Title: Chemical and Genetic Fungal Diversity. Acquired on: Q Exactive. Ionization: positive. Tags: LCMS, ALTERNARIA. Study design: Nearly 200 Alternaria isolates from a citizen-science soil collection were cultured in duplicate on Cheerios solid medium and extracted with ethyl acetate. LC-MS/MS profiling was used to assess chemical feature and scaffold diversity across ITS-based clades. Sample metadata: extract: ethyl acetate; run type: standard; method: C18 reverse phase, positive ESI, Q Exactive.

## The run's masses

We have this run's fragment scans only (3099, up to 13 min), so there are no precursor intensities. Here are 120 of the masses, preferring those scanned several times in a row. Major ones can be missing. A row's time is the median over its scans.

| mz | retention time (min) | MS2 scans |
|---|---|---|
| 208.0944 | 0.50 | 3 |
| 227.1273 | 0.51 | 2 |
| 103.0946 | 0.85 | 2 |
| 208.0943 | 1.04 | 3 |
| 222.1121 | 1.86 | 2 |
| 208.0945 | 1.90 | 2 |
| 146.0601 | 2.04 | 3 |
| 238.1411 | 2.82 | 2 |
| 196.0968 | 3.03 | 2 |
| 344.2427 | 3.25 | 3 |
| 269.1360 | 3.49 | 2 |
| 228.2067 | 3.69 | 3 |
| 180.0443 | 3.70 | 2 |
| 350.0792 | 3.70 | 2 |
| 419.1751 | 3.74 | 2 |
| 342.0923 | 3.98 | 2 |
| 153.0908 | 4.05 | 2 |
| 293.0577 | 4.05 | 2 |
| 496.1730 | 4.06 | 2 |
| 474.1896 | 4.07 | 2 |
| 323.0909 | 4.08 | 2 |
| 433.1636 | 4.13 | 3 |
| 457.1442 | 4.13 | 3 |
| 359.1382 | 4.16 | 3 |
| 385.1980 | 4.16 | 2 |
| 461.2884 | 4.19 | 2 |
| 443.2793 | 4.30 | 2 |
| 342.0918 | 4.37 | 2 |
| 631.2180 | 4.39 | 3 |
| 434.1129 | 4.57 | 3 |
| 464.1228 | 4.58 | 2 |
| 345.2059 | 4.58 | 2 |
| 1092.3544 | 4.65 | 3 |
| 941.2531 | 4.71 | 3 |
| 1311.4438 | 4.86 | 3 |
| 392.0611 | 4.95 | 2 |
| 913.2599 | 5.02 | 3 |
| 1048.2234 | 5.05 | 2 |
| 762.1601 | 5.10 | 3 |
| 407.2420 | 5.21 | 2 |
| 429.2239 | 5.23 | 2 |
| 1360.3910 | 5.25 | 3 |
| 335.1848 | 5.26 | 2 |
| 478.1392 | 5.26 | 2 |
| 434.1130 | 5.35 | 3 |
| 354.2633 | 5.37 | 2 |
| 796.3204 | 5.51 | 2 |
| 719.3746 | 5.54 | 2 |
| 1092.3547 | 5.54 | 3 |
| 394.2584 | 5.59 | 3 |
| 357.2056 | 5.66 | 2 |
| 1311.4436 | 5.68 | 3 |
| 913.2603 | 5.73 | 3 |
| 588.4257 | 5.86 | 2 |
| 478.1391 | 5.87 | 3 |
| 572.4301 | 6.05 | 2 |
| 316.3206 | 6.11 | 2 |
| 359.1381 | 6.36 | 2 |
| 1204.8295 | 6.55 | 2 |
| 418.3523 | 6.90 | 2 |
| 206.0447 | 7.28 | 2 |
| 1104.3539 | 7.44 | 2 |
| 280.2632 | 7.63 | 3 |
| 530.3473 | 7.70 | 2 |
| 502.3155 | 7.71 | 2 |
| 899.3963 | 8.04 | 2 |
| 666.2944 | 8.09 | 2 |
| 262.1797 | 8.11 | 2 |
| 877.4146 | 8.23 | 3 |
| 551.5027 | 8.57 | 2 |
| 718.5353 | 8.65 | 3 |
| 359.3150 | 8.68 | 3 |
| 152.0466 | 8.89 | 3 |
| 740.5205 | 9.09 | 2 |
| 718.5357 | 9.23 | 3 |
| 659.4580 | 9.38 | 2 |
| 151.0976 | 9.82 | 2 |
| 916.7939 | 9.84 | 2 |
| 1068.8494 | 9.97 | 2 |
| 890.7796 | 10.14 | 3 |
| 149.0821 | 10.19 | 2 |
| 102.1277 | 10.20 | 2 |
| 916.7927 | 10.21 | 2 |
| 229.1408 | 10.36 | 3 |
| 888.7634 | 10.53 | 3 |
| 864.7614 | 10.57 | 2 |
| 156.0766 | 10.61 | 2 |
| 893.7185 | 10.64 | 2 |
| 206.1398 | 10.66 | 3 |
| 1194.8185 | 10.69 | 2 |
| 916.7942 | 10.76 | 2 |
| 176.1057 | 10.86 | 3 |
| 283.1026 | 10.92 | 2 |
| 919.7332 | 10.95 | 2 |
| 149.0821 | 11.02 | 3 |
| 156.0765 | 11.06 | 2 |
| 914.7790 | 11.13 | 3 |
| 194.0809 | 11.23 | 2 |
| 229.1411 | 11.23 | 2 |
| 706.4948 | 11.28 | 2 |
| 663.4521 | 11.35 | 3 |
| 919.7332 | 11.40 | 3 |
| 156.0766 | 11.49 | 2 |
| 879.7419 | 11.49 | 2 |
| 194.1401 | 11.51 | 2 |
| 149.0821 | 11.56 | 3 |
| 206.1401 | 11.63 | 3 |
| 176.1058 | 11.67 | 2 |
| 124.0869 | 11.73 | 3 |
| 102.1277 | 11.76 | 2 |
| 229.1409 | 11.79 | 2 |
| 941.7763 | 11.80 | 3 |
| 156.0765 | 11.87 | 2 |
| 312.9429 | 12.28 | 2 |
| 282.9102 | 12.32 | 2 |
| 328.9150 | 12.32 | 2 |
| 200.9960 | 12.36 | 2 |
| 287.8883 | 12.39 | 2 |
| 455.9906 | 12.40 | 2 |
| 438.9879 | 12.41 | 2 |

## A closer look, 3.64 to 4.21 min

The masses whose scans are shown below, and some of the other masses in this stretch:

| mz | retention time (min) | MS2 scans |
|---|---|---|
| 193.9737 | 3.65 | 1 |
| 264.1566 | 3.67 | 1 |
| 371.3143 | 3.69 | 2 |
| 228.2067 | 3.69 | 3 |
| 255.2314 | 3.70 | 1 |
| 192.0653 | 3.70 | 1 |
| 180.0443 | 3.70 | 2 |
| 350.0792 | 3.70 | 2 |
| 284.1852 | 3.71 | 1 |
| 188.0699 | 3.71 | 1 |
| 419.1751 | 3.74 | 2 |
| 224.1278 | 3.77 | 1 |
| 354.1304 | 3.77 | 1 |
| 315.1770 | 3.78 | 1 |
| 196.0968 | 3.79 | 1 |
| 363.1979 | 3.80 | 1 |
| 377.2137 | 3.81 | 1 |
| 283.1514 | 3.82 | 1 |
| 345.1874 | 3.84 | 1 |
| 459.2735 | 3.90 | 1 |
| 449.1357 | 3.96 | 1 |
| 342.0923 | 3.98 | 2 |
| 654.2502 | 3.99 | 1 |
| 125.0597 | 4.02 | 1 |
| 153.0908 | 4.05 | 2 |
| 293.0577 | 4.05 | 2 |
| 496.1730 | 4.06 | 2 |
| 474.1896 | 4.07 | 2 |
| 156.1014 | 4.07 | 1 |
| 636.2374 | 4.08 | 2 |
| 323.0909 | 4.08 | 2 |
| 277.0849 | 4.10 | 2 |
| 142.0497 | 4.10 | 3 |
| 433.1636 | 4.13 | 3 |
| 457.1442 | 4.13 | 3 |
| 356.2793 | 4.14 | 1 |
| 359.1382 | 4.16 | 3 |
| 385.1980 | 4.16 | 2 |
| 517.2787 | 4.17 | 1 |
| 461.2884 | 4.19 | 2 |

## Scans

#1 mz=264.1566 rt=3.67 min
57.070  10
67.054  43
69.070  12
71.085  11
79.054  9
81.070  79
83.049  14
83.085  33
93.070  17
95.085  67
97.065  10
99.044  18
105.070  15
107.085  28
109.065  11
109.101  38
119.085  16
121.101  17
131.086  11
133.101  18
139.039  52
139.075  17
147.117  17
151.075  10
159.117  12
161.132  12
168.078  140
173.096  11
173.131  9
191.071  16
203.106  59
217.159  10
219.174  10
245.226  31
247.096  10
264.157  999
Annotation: C13H23NNaO3+; most likely C13H23NO3 as [M+Na]+. No structure assigned. Another ion of the same compound would help confirm this.
Peak formulas, by exact mass:
57.070 = C4H9+
67.054 = C5H7+ loss of C8H16NNaO3
69.070 = C5H9+ loss of C8H14NNaO3
71.085 = C5H11+ loss of C8H12NNaO3
79.054 = C6H7+ loss of C7H16NNaO3
81.070 = C6H9+ loss of C7H14NNaO3
83.049 = C5H7O+ loss of C8H16NNaO2
83.085 = C6H11+ loss of C7H12NNaO3
93.070 = C7H9+ loss of C6H14NNaO3
95.085 = C7H11+ loss of C6H12NNaO3
97.065 = C6H9O+ loss of C7H14NNaO2
99.044 = C5H7O2+ loss of C8H16NNaO
105.070 = C8H9+
107.085 = C8H11+ loss of C5H12NNaO3
109.065 = C7H9O+ loss of C6H14NNaO2
109.101 = C8H13+ loss of C5H10NNaO3
119.085 = C9H11+
121.101 = C9H13+ loss of C4H10NNaO3
131.086 = C10H11+
133.101 = C10H13+
139.039 = C7H7O3+
139.075 = C8H11O2+ loss of C5H12NNaO
147.117 = C11H15+
151.075 = C9H11O2+
159.117 = C12H15+
161.132 = C12H17+
173.096 = C12H13O+
264.157 = C13H23NNaO3+ (precursor)

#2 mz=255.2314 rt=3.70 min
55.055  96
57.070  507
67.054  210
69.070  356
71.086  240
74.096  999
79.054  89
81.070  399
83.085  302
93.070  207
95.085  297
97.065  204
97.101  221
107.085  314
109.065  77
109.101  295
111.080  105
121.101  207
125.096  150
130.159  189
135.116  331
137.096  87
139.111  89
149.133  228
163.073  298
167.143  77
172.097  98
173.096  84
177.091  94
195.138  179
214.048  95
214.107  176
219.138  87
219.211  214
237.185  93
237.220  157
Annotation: Ion formula C16H31O2+; adduct and structure open.
Peak formulas, by exact mass:
55.055 = C4H7+
57.070 = C4H9+ loss of C12H22O2
67.054 = C5H7+ loss of C11H24O2
69.070 = C5H9+ loss of C11H22O2
71.086 = C5H11+ loss of C11H20O2
79.054 = C6H7+
81.070 = C6H9+ loss of C10H22O2
83.085 = C6H11+ loss of C10H20O2
93.070 = C7H9+
95.085 = C7H11+ loss of C9H20O2
97.065 = C6H9O+ loss of C10H22O
97.101 = C7H13+ loss of C9H18O2
107.085 = C8H11+
109.065 = C7H9O+
109.101 = C8H13+ loss of C8H18O2
111.080 = C7H11O+ loss of C9H20O
121.101 = C9H13+
125.096 = C8H13O+ loss of C8H18O
135.116 = C10H15+
137.096 = C9H13O+
139.111 = C9H15O+ loss of C7H16O
167.143 = C11H19O+ loss of C5H12O
219.211 = C16H27+ loss of 2 H2O
237.220 = C16H29O+ loss of H2O

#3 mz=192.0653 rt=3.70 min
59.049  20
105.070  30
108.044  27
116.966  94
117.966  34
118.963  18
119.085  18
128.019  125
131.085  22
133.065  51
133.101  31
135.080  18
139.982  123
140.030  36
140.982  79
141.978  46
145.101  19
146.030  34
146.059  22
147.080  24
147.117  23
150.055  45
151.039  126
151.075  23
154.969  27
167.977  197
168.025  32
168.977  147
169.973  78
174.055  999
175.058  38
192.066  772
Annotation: Ion formula C10H10NO3+; adduct and structure open.
Peak formulas, by exact mass:
133.065 = C9H9O+ loss of CHNO2
150.055 = C8H8NO2+ loss of C2H2O
151.039 = C8H7O3+ loss of C2H3N
174.055 = C10H8NO2+ loss of H2O
192.066 = C10H10NO3+ (precursor)

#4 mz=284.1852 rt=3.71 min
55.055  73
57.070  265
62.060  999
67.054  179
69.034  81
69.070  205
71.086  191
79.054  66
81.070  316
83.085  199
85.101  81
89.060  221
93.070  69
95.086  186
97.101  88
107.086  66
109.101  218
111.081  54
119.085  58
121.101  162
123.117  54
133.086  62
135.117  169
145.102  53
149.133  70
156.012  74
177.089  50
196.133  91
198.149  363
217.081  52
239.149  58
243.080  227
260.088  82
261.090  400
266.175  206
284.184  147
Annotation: Ion formula C15H26NO4+; adduct and structure open.
Peak formulas, by exact mass:
55.055 = C4H7+
57.070 = C4H9+
62.060 = C2H8NO+
67.054 = C5H7+
69.034 = C4H5O+
69.070 = C5H9+
71.086 = C5H11+
79.054 = C6H7+
81.070 = C6H9+
83.085 = C6H11+
85.101 = C6H13+ loss of C9H13NO4
93.070 = C7H9+ loss of C8H17NO4
95.086 = C7H11+ loss of C8H15NO4
97.101 = C7H13+ loss of C8H13NO4
107.086 = C8H11+ loss of C7H15NO4
109.101 = C8H13+ loss of C7H13NO4
111.081 = C7H11O+ loss of C8H15NO3
119.085 = C9H11+ loss of C6H15NO4
121.101 = C9H13+ loss of C6H13NO4
123.117 = C9H15+ loss of C6H11NO4
135.117 = C10H15+ loss of C5H11NO4
145.102 = C11H13+
149.133 = C11H17+ loss of C4H9NO4
196.133 = C11H18NO2+ loss of C4H8O2
198.149 = C11H20NO2+ loss of C4H6O2
266.175 = C15H24NO3+ loss of H2O
284.184 = C15H26NO4+ (precursor)

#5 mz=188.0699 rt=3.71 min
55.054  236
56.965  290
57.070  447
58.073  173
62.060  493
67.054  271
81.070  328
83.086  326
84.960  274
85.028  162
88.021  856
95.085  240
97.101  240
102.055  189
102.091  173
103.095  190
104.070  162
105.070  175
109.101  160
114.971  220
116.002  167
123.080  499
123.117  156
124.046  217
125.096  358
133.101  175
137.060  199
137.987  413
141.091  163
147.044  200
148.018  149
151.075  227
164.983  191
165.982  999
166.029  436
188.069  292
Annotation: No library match. No confident formula. Low-mass fragments fit 151.075 C9H11O2+, 125.096 C8H13O+, 123.080 C8H11O+, 109.101 C8H13+, 105.070 C8H9+, 95.085 C7H11+, 85.028 C4H5O2+, 81.070 C6H9+, 67.054 C5H7+, 62.060 C2H8NO+, 57.070 C4H9+, 55.054 C4H7+.

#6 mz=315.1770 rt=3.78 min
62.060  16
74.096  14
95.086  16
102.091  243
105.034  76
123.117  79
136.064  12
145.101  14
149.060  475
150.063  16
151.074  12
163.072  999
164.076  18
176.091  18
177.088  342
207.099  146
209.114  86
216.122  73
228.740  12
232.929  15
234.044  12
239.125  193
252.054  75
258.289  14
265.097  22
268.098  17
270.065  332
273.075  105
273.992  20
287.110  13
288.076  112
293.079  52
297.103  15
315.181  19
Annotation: Ion formula C12H23N6O4+; adduct and structure open. Another ion of the same compound would help confirm this.
Peak formulas, by exact mass:
102.091 = C5H12NO+
105.034 = C7H5O+
163.072 = C6H7N6+
209.114 = C8H13N6O+ loss of C4H10O3
239.125 = C9H15N6O2+ loss of C3H8O2
315.181 = C12H23N6O4+ (precursor)

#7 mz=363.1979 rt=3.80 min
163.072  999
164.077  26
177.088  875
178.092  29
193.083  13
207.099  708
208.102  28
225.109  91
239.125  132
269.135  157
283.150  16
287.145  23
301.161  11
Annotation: C13H27N6O6+; most likely C13H26N6O6 as [M+H]+. No structure assigned.
Peak formulas, by exact mass:
163.072 = C6H7N6+
177.088 = C7H9N6+
269.135 = C10H17N6O3+
Ranked candidates for C13H26N6O6 [M+H]+:
COCN(CO)c1nc(N(CO)COC)nc(N(COC)COC)n1 (0.46)
COCN(COC)c1nc(N(CO)CO)nc(N(COC)COC)n1 (0.23)
none of these (0.31)

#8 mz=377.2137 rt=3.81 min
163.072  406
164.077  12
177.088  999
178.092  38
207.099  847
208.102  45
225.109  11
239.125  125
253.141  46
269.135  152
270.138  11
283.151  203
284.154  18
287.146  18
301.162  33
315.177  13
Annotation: C14H28N6O6, [M+H]+, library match (level 2). SMILES COCN(CO)c1nc(N(COC)COC)nc(N(COC)COC)n1.
Peak formulas, by exact mass:
163.072 = C6H7N6+
177.088 = C7H9N6+
207.099 = C8H11N6O+
225.109 = C7H17N2O6+ loss of C7H12N4
283.151 = C11H19N6O3+
287.146 = C10H19N6O4+ loss of C4H10O2
301.162 = C11H21N6O4+ loss of C3H8O2

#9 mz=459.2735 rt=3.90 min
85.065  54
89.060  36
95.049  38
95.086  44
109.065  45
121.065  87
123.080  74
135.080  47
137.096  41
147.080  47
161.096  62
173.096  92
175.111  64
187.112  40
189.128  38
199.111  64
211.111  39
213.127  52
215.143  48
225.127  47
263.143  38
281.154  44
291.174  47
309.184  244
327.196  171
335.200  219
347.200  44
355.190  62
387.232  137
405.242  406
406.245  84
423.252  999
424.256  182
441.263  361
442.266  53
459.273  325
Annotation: Ion formula C27H39O6+; adduct and structure open. Class: Steroids and steroid derivatives.
Peak formulas, by exact mass:
85.065 = C5H9O+
95.086 = C7H11+
109.065 = C7H9O+
121.065 = C8H9O+
123.080 = C8H11O+
135.080 = C9H11O+
137.096 = C9H13O+
147.080 = C10H11O+
161.096 = C11H13O+
173.096 = C12H13O+
175.111 = C12H15O+
187.112 = C13H15O+
199.111 = C14H15O+
213.127 = C15H17O+
215.143 = C15H19O+
225.127 = C16H17O+
281.154 = C19H21O2+ loss of C8H18O4
309.184 = C21H25O2+ loss of C6H14O4
327.196 = C21H27O3+ loss of C6H12O3
347.200 = C24H27O2+
355.190 = C22H27O4+ loss of C5H12O2
387.232 = C27H31O2+
405.242 = C27H33O3+ loss of 3 H2O
423.252 = C27H35O4+ loss of 2 H2O
441.263 = C27H37O5+ loss of H2O
459.273 = C27H39O6+ (precursor)

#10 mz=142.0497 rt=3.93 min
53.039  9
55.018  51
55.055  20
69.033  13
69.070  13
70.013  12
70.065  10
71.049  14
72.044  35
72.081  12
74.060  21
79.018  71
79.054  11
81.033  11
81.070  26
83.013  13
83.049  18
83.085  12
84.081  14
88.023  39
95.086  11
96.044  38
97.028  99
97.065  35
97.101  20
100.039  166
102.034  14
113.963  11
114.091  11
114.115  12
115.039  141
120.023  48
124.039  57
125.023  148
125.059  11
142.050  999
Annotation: Ion formula C6H8NO3+; adduct and structure open.
Peak formulas, by exact mass:
53.039 = C4H5+ loss of C2H3NO3
55.018 = C3H3O+ loss of C3H5NO2
55.055 = C4H7+ loss of C2HNO3
69.033 = C4H5O+ loss of C2H3NO2
70.065 = C4H8N+ loss of C2O3
71.049 = C4H7O+ loss of C2HNO2
72.044 = C3H6NO+ loss of C3H2O2
79.018 = C5H3O+ loss of CH5NO2
81.033 = C5H5O+ loss of CH3NO2
83.013 = C4H3O2+ loss of C2H5NO
83.049 = C5H7O+ loss of CHNO2
96.044 = C5H6NO+ loss of CH2O2
97.028 = C5H5O2+ loss of CH3NO
100.039 = C4H6NO2+ loss of C2H2O
115.039 = C5H7O3+ loss of HCN
124.039 = C6H6NO2+ loss of H2O
125.023 = C6H5O3+ loss of NH3
142.050 = C6H8NO3+ (precursor)

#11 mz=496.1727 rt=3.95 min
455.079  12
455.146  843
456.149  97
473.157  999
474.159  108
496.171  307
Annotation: Tentative composition C25H31KNO7+. Another ion of the same compound would help confirm this.

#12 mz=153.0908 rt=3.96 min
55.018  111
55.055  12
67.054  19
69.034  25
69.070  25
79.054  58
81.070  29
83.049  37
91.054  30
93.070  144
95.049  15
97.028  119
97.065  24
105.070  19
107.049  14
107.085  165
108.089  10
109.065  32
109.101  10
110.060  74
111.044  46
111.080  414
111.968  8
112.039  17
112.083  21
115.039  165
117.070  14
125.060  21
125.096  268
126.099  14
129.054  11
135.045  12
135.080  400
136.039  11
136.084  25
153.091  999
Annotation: Ion formula C9H13O2+; adduct and structure open.
Peak formulas, by exact mass:
55.018 = C3H3O+ loss of C6H10O
67.054 = C5H7+ loss of C4H6O2
69.034 = C4H5O+ loss of C5H8O
69.070 = C5H9+ loss of C4H4O2
79.054 = C6H7+ loss of C3H6O2
81.070 = C6H9+ loss of C3H4O2
83.049 = C5H7O+ loss of C4H6O
91.054 = C7H7+ loss of C2H6O2
93.070 = C7H9+ loss of C2H4O2
97.028 = C5H5O2+ loss of C4H8
97.065 = C6H9O+ loss of C3H4O
105.070 = C8H9+ loss of CH4O2
107.085 = C8H11+ loss of CH2O2
109.065 = C7H9O+ loss of C2H4O
111.044 = C6H7O2+ loss of C3H6
111.080 = C7H11O+ loss of C2H2O
125.060 = C7H9O2+ loss of C2H4
125.096 = C8H13O+ loss of CO
135.080 = C9H11O+ loss of H2O
153.091 = C9H13O2+ (precursor)

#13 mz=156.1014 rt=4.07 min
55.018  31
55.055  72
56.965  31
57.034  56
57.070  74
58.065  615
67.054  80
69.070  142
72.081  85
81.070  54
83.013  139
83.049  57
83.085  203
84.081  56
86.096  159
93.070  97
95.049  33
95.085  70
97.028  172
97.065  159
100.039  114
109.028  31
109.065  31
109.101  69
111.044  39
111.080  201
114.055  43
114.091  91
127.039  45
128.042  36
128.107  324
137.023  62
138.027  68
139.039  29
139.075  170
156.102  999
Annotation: [M+H]+ of C8H13NO2; a weak lead is Bemegride, CCC1(C)CC(=O)NC(=O)C1 or something close to it.
Peak formulas, by exact mass:
55.018 = C3H3O+ loss of C5H11NO
55.055 = C4H7+ loss of C4H7NO2
57.034 = C3H5O+ loss of C5H9NO
57.070 = C4H9+ loss of C4H5NO2
58.065 = C3H8N+ loss of C5H6O2
67.054 = C5H7+ loss of C3H7NO2
69.070 = C5H9+ loss of C3H5NO2
72.081 = C4H10N+ loss of C4H4O2
81.070 = C6H9+ loss of C2H5NO2
83.013 = C4H3O2+ loss of C4H11N
83.049 = C5H7O+ loss of C3H7NO
83.085 = C6H11+ loss of C2H3NO2
84.081 = C5H10N+ loss of C3H4O2
86.096 = C5H12N+ loss of C3H2O2
93.070 = C7H9+ loss of CH5NO2
95.049 = C6H7O+ loss of C2H7NO
95.085 = C7H11+ loss of CH3NO2
97.028 = C5H5O2+ loss of C3H9N
97.065 = C6H9O+ loss of C2H5NO
100.039 = C4H6NO2+ loss of C4H8
109.065 = C7H9O+ loss of CH5NO
111.044 = C6H7O2+ loss of C2H7N
111.080 = C7H11O+ loss of CH3NO
114.055 = C5H8NO2+ loss of C3H6
114.091 = C6H12NO+ loss of C2H2O
128.107 = C7H14NO+ loss of CO
139.075 = C8H11O2+ loss of NH3
156.102 = C8H14NO2+ (precursor)
Ranked candidates for C8H13NO2 [M+H]+:
Bemegride, CCC1(C)CC(=O)NC(=O)C1 (0.34)
3,3-diethylpyrrolidine-2,5-dione, CCC1(CC)CC(=O)NC1=O (0.05)
none of these (0.61)

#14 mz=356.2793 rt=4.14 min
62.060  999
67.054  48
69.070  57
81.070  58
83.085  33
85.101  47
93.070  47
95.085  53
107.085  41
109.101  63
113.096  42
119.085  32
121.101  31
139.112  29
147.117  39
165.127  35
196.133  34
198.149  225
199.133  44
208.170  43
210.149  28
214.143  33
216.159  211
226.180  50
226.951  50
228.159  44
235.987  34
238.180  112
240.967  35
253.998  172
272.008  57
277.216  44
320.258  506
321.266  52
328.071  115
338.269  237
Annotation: C20H38NO4+; most likely C20H37NO4 as [M+H]+. No structure assigned. Class: Organonitrogen compounds.
Peak formulas, by exact mass:
62.060 = C2H8NO+
67.054 = C5H7+
69.070 = C5H9+
81.070 = C6H9+
85.101 = C6H13+
93.070 = C7H9+
95.085 = C7H11+
107.085 = C8H11+
109.101 = C8H13+
113.096 = C7H13O+
198.149 = C11H20NO2+ loss of C9H18O2
199.133 = C11H19O3+ loss of C9H19NO
208.170 = C13H22NO+ loss of C7H16O3
216.159 = C11H22NO3+ loss of C9H16O
226.180 = C13H24NO2+ loss of C7H14O2
228.159 = C12H22NO3+ loss of C8H16O
238.180 = C14H24NO2+ loss of C6H14O2
277.216 = C18H29O2+
320.258 = C20H34NO2+ loss of 2 H2O
338.269 = C20H36NO3+ loss of H2O

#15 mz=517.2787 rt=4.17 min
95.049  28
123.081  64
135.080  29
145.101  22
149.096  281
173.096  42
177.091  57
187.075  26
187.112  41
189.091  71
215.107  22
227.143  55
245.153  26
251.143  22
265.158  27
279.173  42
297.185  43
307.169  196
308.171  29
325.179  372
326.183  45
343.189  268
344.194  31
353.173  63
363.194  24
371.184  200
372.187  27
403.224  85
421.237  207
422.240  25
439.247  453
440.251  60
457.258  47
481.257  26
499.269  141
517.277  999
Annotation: Ion formula C29H41O8+; adduct and structure open.
Peak formulas, by exact mass:
95.049 = C6H7O+
123.081 = C8H11O+
135.080 = C9H11O+
145.101 = C11H13+
149.096 = C10H13O+
173.096 = C12H13O+
177.091 = C11H13O2+
187.075 = C12H11O2+
187.112 = C13H15O+
189.091 = C12H13O2+
215.107 = C14H15O2+
227.143 = C16H19O+
245.153 = C16H21O2+
251.143 = C18H19O+
265.158 = C19H21O+
279.173 = C20H23O+
297.185 = C20H25O2+
307.169 = C21H23O2+
325.179 = C21H25O3+ loss of C8H16O5
343.189 = C21H27O4+ loss of C8H14O4
353.173 = C22H25O4+ loss of C7H16O4
371.184 = C22H27O5+ loss of C7H14O3
421.237 = C27H33O4+
439.247 = C27H35O5+ loss of C2H6O3
457.258 = C27H37O6+ loss of C2H4O2
481.257 = C29H37O6+ loss of 2 H2O
499.269 = C29H39O7+ loss of H2O
517.277 = C29H41O8+ (precursor)

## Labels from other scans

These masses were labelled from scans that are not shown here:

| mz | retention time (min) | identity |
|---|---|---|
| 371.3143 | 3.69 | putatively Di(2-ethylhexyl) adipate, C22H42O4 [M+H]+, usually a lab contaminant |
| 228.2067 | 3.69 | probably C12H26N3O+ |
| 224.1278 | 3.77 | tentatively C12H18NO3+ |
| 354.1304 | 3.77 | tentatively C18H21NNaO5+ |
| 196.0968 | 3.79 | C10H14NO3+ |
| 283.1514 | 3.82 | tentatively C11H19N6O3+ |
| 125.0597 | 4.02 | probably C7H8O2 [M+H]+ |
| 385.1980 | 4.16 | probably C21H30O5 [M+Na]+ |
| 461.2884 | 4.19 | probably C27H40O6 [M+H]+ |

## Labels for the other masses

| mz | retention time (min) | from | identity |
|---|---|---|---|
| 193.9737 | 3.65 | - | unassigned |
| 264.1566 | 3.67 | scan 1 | probably C13H23NO3 [M+Na]+ |
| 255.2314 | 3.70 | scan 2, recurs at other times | C16H31O2+ (perhaps background, or a peak's tail) |
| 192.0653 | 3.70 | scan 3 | C10H10NO3+ |
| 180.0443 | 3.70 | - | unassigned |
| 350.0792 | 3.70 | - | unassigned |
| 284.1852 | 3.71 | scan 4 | C15H26NO4+ |
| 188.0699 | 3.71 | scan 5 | unassigned |
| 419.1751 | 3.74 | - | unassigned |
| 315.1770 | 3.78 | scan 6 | probably C12H23N6O4+ |
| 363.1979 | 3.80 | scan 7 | probably C13H26N6O6 [M+H]+ |
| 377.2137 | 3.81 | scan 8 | putatively COCN(CO)c1nc(N(COC)COC)nc(N(COC)COC)n1, C14H28N6O6 [M+H]+, usually a lab contaminant |
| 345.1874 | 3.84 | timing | probably [M+H-H2O]+ of the molecule that gives 363.1979 (C13H26N6O6) |
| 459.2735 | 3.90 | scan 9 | C27H39O6+ |
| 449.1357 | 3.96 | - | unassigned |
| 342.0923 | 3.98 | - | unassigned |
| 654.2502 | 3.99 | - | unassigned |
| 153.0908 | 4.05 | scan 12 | C9H13O2+ |
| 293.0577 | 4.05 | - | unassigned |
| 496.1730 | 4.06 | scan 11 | tentatively C25H31KNO7+ |
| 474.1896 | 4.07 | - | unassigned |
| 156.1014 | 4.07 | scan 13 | tentatively Bemegride or an isomer, C8H13NO2 [M+H]+ |
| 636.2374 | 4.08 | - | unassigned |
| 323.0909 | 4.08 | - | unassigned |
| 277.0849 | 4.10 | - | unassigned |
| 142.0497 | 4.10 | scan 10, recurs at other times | C6H8NO3+ (perhaps background, or a peak's tail) |
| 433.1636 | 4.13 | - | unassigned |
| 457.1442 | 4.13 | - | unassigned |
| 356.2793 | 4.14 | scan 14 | probably C20H37NO4 [M+H]+ |
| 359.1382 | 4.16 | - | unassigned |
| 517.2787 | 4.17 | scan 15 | C29H41O8+ |

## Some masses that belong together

- At 3.80 min, 2 masses probably come from one molecule, C13H26N6O6: 363.1979 [M+H]+ and 345.1874 [M+H-H2O]+.